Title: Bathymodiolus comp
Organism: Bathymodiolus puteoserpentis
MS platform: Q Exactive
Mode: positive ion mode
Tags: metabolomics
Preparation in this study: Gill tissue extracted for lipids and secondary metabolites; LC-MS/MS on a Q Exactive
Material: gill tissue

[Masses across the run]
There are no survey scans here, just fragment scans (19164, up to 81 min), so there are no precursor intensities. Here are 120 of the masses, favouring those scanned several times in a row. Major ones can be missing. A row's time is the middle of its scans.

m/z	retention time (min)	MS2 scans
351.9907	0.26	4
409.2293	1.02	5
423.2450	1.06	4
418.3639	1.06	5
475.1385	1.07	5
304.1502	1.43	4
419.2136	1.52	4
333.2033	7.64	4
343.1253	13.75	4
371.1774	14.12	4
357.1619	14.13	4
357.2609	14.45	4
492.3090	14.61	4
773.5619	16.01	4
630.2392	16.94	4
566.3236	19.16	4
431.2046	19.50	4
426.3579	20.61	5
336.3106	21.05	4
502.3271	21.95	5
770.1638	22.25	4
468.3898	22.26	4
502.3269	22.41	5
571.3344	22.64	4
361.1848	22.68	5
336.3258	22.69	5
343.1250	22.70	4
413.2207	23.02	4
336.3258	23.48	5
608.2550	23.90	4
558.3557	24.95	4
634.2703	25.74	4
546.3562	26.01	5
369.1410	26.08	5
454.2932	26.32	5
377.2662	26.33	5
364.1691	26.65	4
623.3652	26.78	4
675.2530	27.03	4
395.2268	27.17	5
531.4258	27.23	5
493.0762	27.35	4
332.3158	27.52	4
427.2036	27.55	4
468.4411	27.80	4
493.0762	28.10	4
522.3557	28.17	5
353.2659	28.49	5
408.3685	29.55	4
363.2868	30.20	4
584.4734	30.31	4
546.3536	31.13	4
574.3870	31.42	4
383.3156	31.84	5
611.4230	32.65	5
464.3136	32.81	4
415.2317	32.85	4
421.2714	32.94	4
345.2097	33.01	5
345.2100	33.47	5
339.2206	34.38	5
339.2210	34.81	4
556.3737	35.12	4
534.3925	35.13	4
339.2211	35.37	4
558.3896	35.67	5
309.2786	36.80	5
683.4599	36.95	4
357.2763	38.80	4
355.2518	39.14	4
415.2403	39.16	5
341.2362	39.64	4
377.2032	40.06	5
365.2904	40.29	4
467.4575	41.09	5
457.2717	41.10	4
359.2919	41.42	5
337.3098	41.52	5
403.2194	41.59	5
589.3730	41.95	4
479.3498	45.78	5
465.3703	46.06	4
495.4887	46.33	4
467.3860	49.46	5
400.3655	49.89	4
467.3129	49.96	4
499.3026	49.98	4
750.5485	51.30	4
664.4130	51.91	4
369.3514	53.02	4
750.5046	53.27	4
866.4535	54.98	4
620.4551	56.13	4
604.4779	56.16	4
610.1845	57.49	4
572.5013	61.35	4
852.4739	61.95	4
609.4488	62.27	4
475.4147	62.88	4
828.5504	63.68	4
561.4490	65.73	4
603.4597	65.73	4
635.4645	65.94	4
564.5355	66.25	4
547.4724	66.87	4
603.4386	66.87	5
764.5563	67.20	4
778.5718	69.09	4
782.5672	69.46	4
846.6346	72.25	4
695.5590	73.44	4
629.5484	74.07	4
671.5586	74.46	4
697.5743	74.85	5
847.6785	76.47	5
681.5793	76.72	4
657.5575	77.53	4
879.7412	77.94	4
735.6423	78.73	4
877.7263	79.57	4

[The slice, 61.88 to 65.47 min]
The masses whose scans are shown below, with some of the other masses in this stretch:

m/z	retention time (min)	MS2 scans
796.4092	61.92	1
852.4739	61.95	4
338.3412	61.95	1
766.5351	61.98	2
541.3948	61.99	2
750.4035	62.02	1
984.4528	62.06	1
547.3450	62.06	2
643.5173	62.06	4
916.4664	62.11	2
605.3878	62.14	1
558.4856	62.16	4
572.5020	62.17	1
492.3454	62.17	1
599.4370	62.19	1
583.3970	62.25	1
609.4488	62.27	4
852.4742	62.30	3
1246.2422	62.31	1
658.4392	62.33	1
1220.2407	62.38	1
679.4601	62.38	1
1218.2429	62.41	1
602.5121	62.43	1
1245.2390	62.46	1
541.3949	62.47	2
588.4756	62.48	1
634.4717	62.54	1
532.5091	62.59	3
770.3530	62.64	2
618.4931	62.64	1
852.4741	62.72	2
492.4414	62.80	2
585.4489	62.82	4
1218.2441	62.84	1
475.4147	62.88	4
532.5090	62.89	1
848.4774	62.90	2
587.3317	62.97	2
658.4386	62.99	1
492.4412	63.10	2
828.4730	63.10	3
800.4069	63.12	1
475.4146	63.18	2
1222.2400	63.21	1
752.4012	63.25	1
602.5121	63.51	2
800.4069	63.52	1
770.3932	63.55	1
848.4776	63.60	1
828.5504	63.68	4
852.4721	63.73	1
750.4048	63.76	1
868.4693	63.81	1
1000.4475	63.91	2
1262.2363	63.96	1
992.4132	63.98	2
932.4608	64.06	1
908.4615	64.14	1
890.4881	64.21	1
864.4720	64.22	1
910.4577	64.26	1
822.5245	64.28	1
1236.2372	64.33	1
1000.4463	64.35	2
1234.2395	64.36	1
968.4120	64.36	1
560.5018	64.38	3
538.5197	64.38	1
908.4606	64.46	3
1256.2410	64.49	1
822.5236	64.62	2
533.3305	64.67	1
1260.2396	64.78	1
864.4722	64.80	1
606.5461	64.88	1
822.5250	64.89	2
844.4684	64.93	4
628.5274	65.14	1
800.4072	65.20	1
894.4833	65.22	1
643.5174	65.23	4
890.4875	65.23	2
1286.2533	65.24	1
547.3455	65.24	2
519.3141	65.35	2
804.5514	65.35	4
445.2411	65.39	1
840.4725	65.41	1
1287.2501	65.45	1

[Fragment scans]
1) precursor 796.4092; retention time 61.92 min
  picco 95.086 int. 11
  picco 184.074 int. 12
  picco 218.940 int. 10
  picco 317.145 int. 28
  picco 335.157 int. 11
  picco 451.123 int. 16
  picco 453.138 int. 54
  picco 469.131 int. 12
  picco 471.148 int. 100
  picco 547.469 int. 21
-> By mass alone: 95.086 C7H11+. Formula: undetermined. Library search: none.

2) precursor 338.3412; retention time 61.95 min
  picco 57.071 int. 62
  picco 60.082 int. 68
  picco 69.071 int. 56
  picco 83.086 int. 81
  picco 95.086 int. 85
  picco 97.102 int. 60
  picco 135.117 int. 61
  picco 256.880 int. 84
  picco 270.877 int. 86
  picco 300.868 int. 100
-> Ion formula C22H44NO+; adduct and structure open.
Assigned peaks:
  135.117: C10H15+
  97.102: C7H13+
  95.086: C7H11+
  83.086: C6H11+
  69.071: C5H9+
  60.082: C3H10N+
  57.071: C4H9+

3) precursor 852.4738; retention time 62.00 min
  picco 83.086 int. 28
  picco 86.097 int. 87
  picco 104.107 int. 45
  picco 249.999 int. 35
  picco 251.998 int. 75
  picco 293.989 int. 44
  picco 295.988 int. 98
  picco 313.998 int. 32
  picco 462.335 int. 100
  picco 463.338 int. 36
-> By mass alone: 104.107 C5H14NO+, 86.097 C5H12N+, 83.086 C6H11+. Possible markers: 104.107 (choline). Formula: undetermined. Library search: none.

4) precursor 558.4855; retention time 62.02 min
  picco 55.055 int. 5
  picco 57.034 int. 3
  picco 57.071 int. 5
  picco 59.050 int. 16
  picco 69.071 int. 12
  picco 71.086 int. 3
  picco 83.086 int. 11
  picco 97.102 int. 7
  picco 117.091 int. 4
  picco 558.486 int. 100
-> Likely the lipid Cer 34:2;O2 (C34H65NO3, [M+Na]+). This ion alone may not settle the call.
Assigned peaks:
  558.486: C34H65NNaO3+ precursor
  117.091: C6H13O2+
  97.102: C7H13+
  83.086: C6H11+
  71.086: C5H11+
  69.071: C5H9+
  59.050: C3H7O+
  57.071: C4H9+
  57.034: C3H5O+
  55.055: C4H7+

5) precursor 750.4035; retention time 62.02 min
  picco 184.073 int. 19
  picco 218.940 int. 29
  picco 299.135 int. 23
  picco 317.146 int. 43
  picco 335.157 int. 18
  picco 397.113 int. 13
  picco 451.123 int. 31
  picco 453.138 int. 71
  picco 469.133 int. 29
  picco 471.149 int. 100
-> Formula: undetermined. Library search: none.

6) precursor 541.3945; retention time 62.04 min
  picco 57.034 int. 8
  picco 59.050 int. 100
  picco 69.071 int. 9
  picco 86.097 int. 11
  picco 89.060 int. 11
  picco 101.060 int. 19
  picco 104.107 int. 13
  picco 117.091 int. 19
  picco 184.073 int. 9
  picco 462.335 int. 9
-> By mass alone: 117.091 C6H13O2+, 104.107 C5H14NO+, 101.060 C5H9O2+, 89.060 C4H9O2+, 86.097 C5H12N+, 69.071 C5H9+, 59.050 C3H7O+, 57.034 C3H5O+. Formula: undetermined. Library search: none.

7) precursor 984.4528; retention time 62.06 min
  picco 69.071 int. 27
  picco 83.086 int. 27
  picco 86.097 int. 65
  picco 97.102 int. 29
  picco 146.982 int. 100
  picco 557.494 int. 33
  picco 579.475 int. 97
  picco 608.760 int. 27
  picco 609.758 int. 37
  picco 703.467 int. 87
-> By mass alone: 97.102 C7H13+, 86.097 C5H12N+, 83.086 C6H11+, 69.071 C5H9+. Formula: undetermined. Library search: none.

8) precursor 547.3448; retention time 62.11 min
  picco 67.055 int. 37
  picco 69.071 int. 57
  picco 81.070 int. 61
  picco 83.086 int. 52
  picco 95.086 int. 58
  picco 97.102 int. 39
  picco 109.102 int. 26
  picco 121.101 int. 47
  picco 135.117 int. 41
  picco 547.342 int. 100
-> By mass alone: 135.117 C10H15+, 121.101 C9H13+, 109.102 C8H13+, 97.102 C7H13+, 95.086 C7H11+, 83.086 C6H11+, 81.070 C6H9+, 69.071 C5H9+, 67.055 C5H7+. Ranked ion formulas (unconfirmed): C32H51O5S+, score 0.42. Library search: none.

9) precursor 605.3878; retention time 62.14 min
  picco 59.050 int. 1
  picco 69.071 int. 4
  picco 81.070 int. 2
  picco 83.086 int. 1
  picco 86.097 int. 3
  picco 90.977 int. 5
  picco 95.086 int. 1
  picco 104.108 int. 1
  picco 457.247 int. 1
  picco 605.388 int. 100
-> By mass alone: 104.108 C5H14NO+, 95.086 C7H11+, 86.097 C5H12N+, 83.086 C6H11+, 81.070 C6H9+, 69.071 C5H9+, 59.050 C3H7O+. Possible markers: 104.108 (choline), 86.097 (leucine or isoleucine immonium). Formula: undetermined. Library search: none.

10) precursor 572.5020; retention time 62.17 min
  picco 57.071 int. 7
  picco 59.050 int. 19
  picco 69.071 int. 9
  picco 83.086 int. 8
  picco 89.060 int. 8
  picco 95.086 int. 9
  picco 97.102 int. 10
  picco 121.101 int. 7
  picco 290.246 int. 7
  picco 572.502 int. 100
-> Ion C35H67NNaO3+, likely [M+Na]+ of C35H67NO3; structure open.
Assigned peaks:
  572.502: C35H67NNaO3+ precursor
  290.246: C17H33NNaO+
  121.101: C9H13+
  97.102: C7H13+
  95.086: C7H11+
  83.086: C6H11+
  69.071: C5H9+
  59.050: C3H7O+
  57.071: C4H9+

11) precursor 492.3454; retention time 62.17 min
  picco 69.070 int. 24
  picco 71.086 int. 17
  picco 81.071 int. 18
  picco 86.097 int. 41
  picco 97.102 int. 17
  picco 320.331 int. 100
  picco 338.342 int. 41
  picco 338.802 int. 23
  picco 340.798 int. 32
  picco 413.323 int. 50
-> Ion formula C25H51NO6P+; adduct and structure open.

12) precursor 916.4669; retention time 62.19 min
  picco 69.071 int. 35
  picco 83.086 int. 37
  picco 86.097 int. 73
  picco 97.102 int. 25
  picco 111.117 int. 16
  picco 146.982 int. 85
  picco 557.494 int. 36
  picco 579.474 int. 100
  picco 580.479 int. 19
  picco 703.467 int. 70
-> By mass alone: 111.117 C8H15+, 97.102 C7H13+, 86.097 C5H12N+, 83.086 C6H11+, 69.071 C5H9+. Formula: undetermined. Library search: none.

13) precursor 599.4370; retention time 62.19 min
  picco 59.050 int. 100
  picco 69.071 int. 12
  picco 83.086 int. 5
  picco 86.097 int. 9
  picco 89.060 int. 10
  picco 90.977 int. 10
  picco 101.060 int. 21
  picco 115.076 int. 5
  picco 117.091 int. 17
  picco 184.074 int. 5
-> Tentatively CC(O)COC(C)COC(C)COC(C)COC(C)COCC(C)OCC(C)OCC(C)OCC(C)OCC(C)O or a related isomer (C30H62O11, [M+H]+). Class: Organooxygen compounds.
Assigned peaks:
  117.091: C6H13O2+
  115.076: C6H11O2+
  101.060: C5H9O2+
  89.060: C4H9O2+
  83.086: C6H11+
  69.071: C5H9+
  59.050: C3H7O+

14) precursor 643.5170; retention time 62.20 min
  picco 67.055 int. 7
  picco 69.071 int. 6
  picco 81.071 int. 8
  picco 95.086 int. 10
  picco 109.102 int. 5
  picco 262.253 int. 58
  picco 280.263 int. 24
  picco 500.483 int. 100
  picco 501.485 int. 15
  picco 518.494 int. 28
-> Tentatively CCCCCCCCCC=CCCC=CC(O)C(COP(=O)(O)CCN)NC(=O)CCCCCCCCCCCCCCC or a related isomer (C36H71N2O5P, [M+H]+). Class: Sphingolipids.
Chance of each structure for C36H71N2O5P [M+H]+:
  28% CCCCCCCCCC=CCCC=CC(O)C(COP(=O)(O)CCN)NC(=O)CCCCCCCCCCCCCCC
  72% none of these
Assigned peaks:
  518.494: C34H64NO2+
  500.483: C34H62NO+
  280.263: C18H34NO+
  262.253: C18H32N+
  109.102: C8H13+
  95.086: C7H11+
  81.071: C6H9+
  69.071: C5H9+
  67.055: C5H7+

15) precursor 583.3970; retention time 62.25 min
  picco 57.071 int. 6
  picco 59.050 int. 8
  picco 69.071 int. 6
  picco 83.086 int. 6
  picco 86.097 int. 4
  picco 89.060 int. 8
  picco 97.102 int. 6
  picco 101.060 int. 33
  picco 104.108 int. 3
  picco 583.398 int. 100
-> By mass alone: 104.108 C5H14NO+, 101.060 C5H9O2+, 97.102 C7H13+, 89.060 C4H9O2+, 86.097 C5H12N+, 83.086 C6H11+, 69.071 C5H9+, 59.050 C3H7O+, 57.071 C4H9+. Possible markers: 89.060 (polyethylene glycol unit). Ranked ion formulas (unconfirmed): C31H55N2O8+, score 0.08. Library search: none.

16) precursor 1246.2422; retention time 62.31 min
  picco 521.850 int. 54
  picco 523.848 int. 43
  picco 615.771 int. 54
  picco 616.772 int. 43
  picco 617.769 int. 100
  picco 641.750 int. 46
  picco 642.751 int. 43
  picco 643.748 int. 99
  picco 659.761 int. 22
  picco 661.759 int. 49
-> Formula: undetermined. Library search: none.

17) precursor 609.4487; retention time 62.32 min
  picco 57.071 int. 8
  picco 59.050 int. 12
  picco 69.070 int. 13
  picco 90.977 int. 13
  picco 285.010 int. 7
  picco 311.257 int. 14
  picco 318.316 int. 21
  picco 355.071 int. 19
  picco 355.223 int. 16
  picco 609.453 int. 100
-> By mass alone: 69.070 C5H9+, 59.050 C3H7O+. Formula: undetermined. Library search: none.

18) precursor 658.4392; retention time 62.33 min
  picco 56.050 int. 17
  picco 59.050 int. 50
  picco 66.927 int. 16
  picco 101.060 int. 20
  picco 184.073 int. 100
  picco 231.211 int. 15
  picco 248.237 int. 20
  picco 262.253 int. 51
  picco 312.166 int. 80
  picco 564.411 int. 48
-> By mass alone: 101.060 C5H9O2+. Formula: undetermined. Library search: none.

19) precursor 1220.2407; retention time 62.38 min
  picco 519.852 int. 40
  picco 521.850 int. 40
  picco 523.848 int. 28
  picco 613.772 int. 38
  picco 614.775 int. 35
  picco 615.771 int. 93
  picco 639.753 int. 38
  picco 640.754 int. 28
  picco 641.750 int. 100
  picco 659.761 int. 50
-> Formula: undetermined. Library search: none.

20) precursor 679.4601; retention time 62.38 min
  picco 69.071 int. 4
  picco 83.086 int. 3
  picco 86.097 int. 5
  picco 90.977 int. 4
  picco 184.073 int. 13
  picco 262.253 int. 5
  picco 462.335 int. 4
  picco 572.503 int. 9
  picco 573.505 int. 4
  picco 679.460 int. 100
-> By mass alone: 86.097 C5H12N+, 83.086 C6H11+, 69.071 C5H9+. Formula: undetermined. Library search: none.

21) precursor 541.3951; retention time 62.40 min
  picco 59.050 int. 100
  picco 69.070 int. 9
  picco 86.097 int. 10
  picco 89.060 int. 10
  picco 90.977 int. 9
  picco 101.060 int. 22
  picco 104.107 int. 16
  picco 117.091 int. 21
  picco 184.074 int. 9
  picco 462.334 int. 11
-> By mass alone: 117.091 C6H13O2+, 104.107 C5H14NO+, 101.060 C5H9O2+, 89.060 C4H9O2+, 86.097 C5H12N+, 69.070 C5H9+, 59.050 C3H7O+. Possible markers: 104.107 (choline). Formula: undetermined. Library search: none.

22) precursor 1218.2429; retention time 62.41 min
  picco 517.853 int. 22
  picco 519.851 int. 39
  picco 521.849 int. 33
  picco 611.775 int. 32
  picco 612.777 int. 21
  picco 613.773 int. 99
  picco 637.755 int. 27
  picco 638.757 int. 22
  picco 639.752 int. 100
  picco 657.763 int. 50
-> Formula: undetermined. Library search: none.

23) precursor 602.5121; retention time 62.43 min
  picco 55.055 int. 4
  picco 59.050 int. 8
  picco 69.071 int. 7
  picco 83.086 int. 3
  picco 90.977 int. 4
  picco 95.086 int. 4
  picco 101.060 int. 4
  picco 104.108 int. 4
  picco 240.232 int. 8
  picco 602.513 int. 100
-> By mass alone: 104.108 C5H14NO+, 101.060 C5H9O2+, 95.086 C7H11+, 83.086 C6H11+, 69.071 C5H9+, 59.050 C3H7O+, 55.055 C4H7+. Possible markers: 104.108 (choline). Ranked ion formulas (unconfirmed): C38H68NO4+, score 0.38. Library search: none.

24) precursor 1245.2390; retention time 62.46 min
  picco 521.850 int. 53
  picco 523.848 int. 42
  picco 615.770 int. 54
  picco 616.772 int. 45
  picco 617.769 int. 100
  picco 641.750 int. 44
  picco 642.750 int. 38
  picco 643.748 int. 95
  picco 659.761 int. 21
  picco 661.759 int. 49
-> Formula: undetermined. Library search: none.

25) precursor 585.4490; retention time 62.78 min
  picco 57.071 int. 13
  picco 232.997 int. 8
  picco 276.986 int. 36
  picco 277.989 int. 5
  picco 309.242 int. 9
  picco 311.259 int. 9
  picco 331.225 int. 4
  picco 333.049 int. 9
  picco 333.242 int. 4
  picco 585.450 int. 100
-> Ion formula C35H62NaO5+; adduct and structure open.

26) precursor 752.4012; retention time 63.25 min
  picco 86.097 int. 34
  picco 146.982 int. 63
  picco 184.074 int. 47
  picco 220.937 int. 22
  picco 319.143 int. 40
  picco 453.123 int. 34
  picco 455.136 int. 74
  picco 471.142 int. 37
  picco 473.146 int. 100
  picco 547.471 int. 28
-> By mass alone: 86.097 C5H12N+. Formula: undetermined. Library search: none.

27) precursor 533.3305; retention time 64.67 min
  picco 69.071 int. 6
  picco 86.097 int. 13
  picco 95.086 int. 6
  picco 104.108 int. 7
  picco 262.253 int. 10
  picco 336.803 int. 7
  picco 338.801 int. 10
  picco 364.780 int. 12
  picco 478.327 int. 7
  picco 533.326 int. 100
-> By mass alone: 104.108 C5H14NO+, 95.086 C7H11+, 86.097 C5H12N+, 69.071 C5H9+. Possible markers: 104.108 (choline). Formula: undetermined. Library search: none.

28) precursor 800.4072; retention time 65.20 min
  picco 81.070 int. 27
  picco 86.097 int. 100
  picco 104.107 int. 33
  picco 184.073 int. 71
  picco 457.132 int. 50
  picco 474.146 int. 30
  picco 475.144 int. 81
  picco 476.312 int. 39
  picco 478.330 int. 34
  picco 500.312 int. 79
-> By mass alone: 104.107 C5H14NO+, 86.097 C5H12N+, 81.070 C6H9+. Possible markers: 104.107 (choline). Formula: undetermined. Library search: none.

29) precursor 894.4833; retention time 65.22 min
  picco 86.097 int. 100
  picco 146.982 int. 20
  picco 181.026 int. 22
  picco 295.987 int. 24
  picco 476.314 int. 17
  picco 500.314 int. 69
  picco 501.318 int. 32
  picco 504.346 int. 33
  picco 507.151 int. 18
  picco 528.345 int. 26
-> By mass alone: 86.097 C5H12N+. Formula: undetermined. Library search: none.

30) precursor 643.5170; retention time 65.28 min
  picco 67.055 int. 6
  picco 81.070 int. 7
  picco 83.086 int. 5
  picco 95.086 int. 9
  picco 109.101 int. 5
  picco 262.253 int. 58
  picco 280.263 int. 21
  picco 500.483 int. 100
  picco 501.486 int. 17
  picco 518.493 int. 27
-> Tentatively CCCCCCCCCC=CCCC=CC(O)C(COP(=O)(O)CCN)NC(=O)CCCCCCCCCCCCCCC or a related isomer (C36H71N2O5P, [M+H]+). Class: Sphingolipids.
Chance of each structure for C36H71N2O5P [M+H]+:
  28% CCCCCCCCCC=CCCC=CC(O)C(COP(=O)(O)CCN)NC(=O)CCCCCCCCCCCCCCC
  72% none of these
Assigned peaks:
  518.493: C34H64NO2+
  500.483: C34H62NO+
  280.263: C18H34NO+
  262.253: C18H32N+
  109.101: C8H13+
  95.086: C7H11+
  83.086: C6H11+
  81.070: C6H9+
  67.055: C5H7+

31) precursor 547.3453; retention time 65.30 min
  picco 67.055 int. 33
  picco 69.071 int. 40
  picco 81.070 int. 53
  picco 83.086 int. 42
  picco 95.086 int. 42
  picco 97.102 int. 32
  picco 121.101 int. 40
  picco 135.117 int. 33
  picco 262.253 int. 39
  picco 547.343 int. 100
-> By mass alone: 135.117 C10H15+, 121.101 C9H13+, 97.102 C7H13+, 95.086 C7H11+, 83.086 C6H11+, 81.070 C6H9+, 69.071 C5H9+, 67.055 C5H7+. Formula: undetermined. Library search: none.

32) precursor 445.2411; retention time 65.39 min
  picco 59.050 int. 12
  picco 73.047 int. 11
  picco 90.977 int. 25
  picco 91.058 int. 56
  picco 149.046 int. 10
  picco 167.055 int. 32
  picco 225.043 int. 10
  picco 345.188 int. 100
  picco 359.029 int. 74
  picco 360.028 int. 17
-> Tentative composition C18H33N6O7+. The call may need more than this one scan.

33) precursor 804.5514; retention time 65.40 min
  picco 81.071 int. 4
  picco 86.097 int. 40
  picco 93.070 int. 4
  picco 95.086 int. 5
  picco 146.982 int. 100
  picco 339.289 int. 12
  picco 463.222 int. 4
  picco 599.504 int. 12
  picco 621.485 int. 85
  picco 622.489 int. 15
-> A weak lead: PC 36:4, C44H80NO8P, [M+Na]+.
Assigned peaks:
  463.222: C23H37NaO6P+
  146.982: C2H5NaO4P+
  95.086: C7H11+
  86.097: C5H12N+

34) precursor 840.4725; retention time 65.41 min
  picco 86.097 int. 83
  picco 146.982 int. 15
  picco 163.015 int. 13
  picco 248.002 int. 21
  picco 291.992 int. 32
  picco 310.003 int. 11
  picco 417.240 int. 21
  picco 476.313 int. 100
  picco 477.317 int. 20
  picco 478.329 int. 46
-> By mass alone: 86.097 C5H12N+. Formula: undetermined. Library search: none.

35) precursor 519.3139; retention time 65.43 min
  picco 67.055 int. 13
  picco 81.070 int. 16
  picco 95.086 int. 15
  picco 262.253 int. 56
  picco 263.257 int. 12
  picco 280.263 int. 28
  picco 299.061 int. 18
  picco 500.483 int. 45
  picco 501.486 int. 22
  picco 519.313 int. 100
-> Tentative composition C24H48NaO10+. The call may need more than this one scan. Some main peaks are unassigned, so the spectrum may be mixed.

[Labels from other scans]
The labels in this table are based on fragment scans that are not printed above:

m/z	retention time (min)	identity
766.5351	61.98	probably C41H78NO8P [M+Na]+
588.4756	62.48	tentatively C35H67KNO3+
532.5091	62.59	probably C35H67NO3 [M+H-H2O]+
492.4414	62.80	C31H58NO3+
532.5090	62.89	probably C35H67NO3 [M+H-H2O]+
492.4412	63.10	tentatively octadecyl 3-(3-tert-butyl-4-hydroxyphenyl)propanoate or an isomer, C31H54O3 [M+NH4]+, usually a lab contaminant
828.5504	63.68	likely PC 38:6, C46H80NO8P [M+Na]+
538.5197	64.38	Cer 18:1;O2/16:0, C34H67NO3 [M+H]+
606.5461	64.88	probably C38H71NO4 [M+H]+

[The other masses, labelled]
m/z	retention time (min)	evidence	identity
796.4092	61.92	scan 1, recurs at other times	unassigned (perhaps background, or a peak's tail)
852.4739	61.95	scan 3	unassigned
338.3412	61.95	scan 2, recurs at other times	C22H44NO+ (perhaps background, or a peak's tail)
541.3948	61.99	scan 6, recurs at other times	unassigned (perhaps background, or a peak's tail)
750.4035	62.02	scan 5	unassigned
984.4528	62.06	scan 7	unassigned
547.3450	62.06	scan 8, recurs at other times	unassigned (perhaps background, or a peak's tail)
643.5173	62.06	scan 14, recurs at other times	tentatively CCCCCCCCCC=CCCC=CC(O)C(COP(=O)(O)CCN)NC(=O)CCCCCCCCCCCCCCC or an isomer, C36H71N2O5P [M+H]+ (perhaps background, or a peak's tail)
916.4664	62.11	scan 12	unassigned
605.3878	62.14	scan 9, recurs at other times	unassigned (perhaps background, or a peak's tail)
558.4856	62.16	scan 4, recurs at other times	likely Cer 34:2;O2, C34H65NO3 [M+Na]+ (perhaps background, or a peak's tail)
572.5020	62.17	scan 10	probably C35H67NO3 [M+Na]+
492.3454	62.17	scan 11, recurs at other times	probably C25H51NO6P+ (perhaps background, or a peak's tail)
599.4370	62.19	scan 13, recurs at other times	tentatively CC(O)COC(C)COC(C)COC(C)COC(C)COCC(C)OCC(C)OCC(C)OCC(C)OCC(C)O or an isomer, C30H62O11 [M+H]+, usually a lab contaminant (perhaps background, or a peak's tail)
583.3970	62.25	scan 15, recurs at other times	unassigned (perhaps background, or a peak's tail)
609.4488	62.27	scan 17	unassigned
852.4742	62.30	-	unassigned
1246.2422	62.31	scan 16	unassigned
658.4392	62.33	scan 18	unassigned
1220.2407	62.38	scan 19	unassigned
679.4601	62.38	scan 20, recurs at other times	unassigned (perhaps background, or a peak's tail)
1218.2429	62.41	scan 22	unassigned
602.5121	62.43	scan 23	unassigned
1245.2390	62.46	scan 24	unassigned
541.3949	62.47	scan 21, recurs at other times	unassigned (perhaps background, or a peak's tail)
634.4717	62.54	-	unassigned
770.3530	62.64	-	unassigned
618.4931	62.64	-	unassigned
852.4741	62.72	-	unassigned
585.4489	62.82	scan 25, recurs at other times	probably C35H62NaO5+ (perhaps background, or a peak's tail)
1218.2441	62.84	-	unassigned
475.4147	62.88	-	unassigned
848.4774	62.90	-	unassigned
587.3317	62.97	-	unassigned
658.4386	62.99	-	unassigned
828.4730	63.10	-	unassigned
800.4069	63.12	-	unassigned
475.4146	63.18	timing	probably [M+H]+ of the molecule that gives 492.4412 (C31H54O3), usually a lab contaminant
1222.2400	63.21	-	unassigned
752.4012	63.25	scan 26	unassigned
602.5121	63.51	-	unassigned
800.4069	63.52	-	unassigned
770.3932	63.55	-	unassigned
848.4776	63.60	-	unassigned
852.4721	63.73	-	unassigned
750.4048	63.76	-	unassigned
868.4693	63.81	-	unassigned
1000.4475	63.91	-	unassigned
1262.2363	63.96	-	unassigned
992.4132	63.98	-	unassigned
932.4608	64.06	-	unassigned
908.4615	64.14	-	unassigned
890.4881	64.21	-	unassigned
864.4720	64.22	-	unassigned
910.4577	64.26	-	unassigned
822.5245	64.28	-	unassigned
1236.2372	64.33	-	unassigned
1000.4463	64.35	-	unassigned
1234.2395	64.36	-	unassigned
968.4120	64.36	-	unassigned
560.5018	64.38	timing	probably [M+Na]+ of the molecule that gives 538.5197 (Cer 18:1;O2/16:0)
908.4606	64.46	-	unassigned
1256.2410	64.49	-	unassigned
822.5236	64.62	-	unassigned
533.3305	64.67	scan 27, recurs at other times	unassigned (perhaps background, or a peak's tail)
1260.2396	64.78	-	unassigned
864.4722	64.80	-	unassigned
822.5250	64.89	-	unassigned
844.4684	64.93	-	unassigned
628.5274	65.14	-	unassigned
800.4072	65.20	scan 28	unassigned
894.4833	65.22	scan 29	unassigned
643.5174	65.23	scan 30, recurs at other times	tentatively CCCCCCCCCC=CCCC=CC(O)C(COP(=O)(O)CCN)NC(=O)CCCCCCCCCCCCCCC or an isomer, C36H71N2O5P [M+H]+ (perhaps background, or a peak's tail)
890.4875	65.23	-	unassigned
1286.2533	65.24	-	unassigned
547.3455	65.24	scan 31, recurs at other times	unassigned (perhaps background, or a peak's tail)
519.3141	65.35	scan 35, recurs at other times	tentatively C24H48NaO10+ (the spectrum may be mixed) (perhaps background, or a peak's tail)
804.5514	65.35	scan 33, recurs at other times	tentatively PC 36:4, C44H80NO8P [M+Na]+ (perhaps background, or a peak's tail)
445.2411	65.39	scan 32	tentatively C18H33N6O7+
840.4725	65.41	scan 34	unassigned
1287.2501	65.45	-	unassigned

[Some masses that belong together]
- At 63.10 min, 2 masses probably come from one molecule, tentatively octadecyl 3-(3-tert-butyl-4-hydroxyphenyl)propanoate or an isomer (C31H54O3), usually a lab contaminant: 492.4412 [M+NH4]+ and 475.4146 [M+H]+.
- At 64.38 min, 2 masses probably come from one molecule, Cer 18:1;O2/16:0 (C34H67NO3): 538.5197 [M+H]+ and 560.5018 [M+Na]+.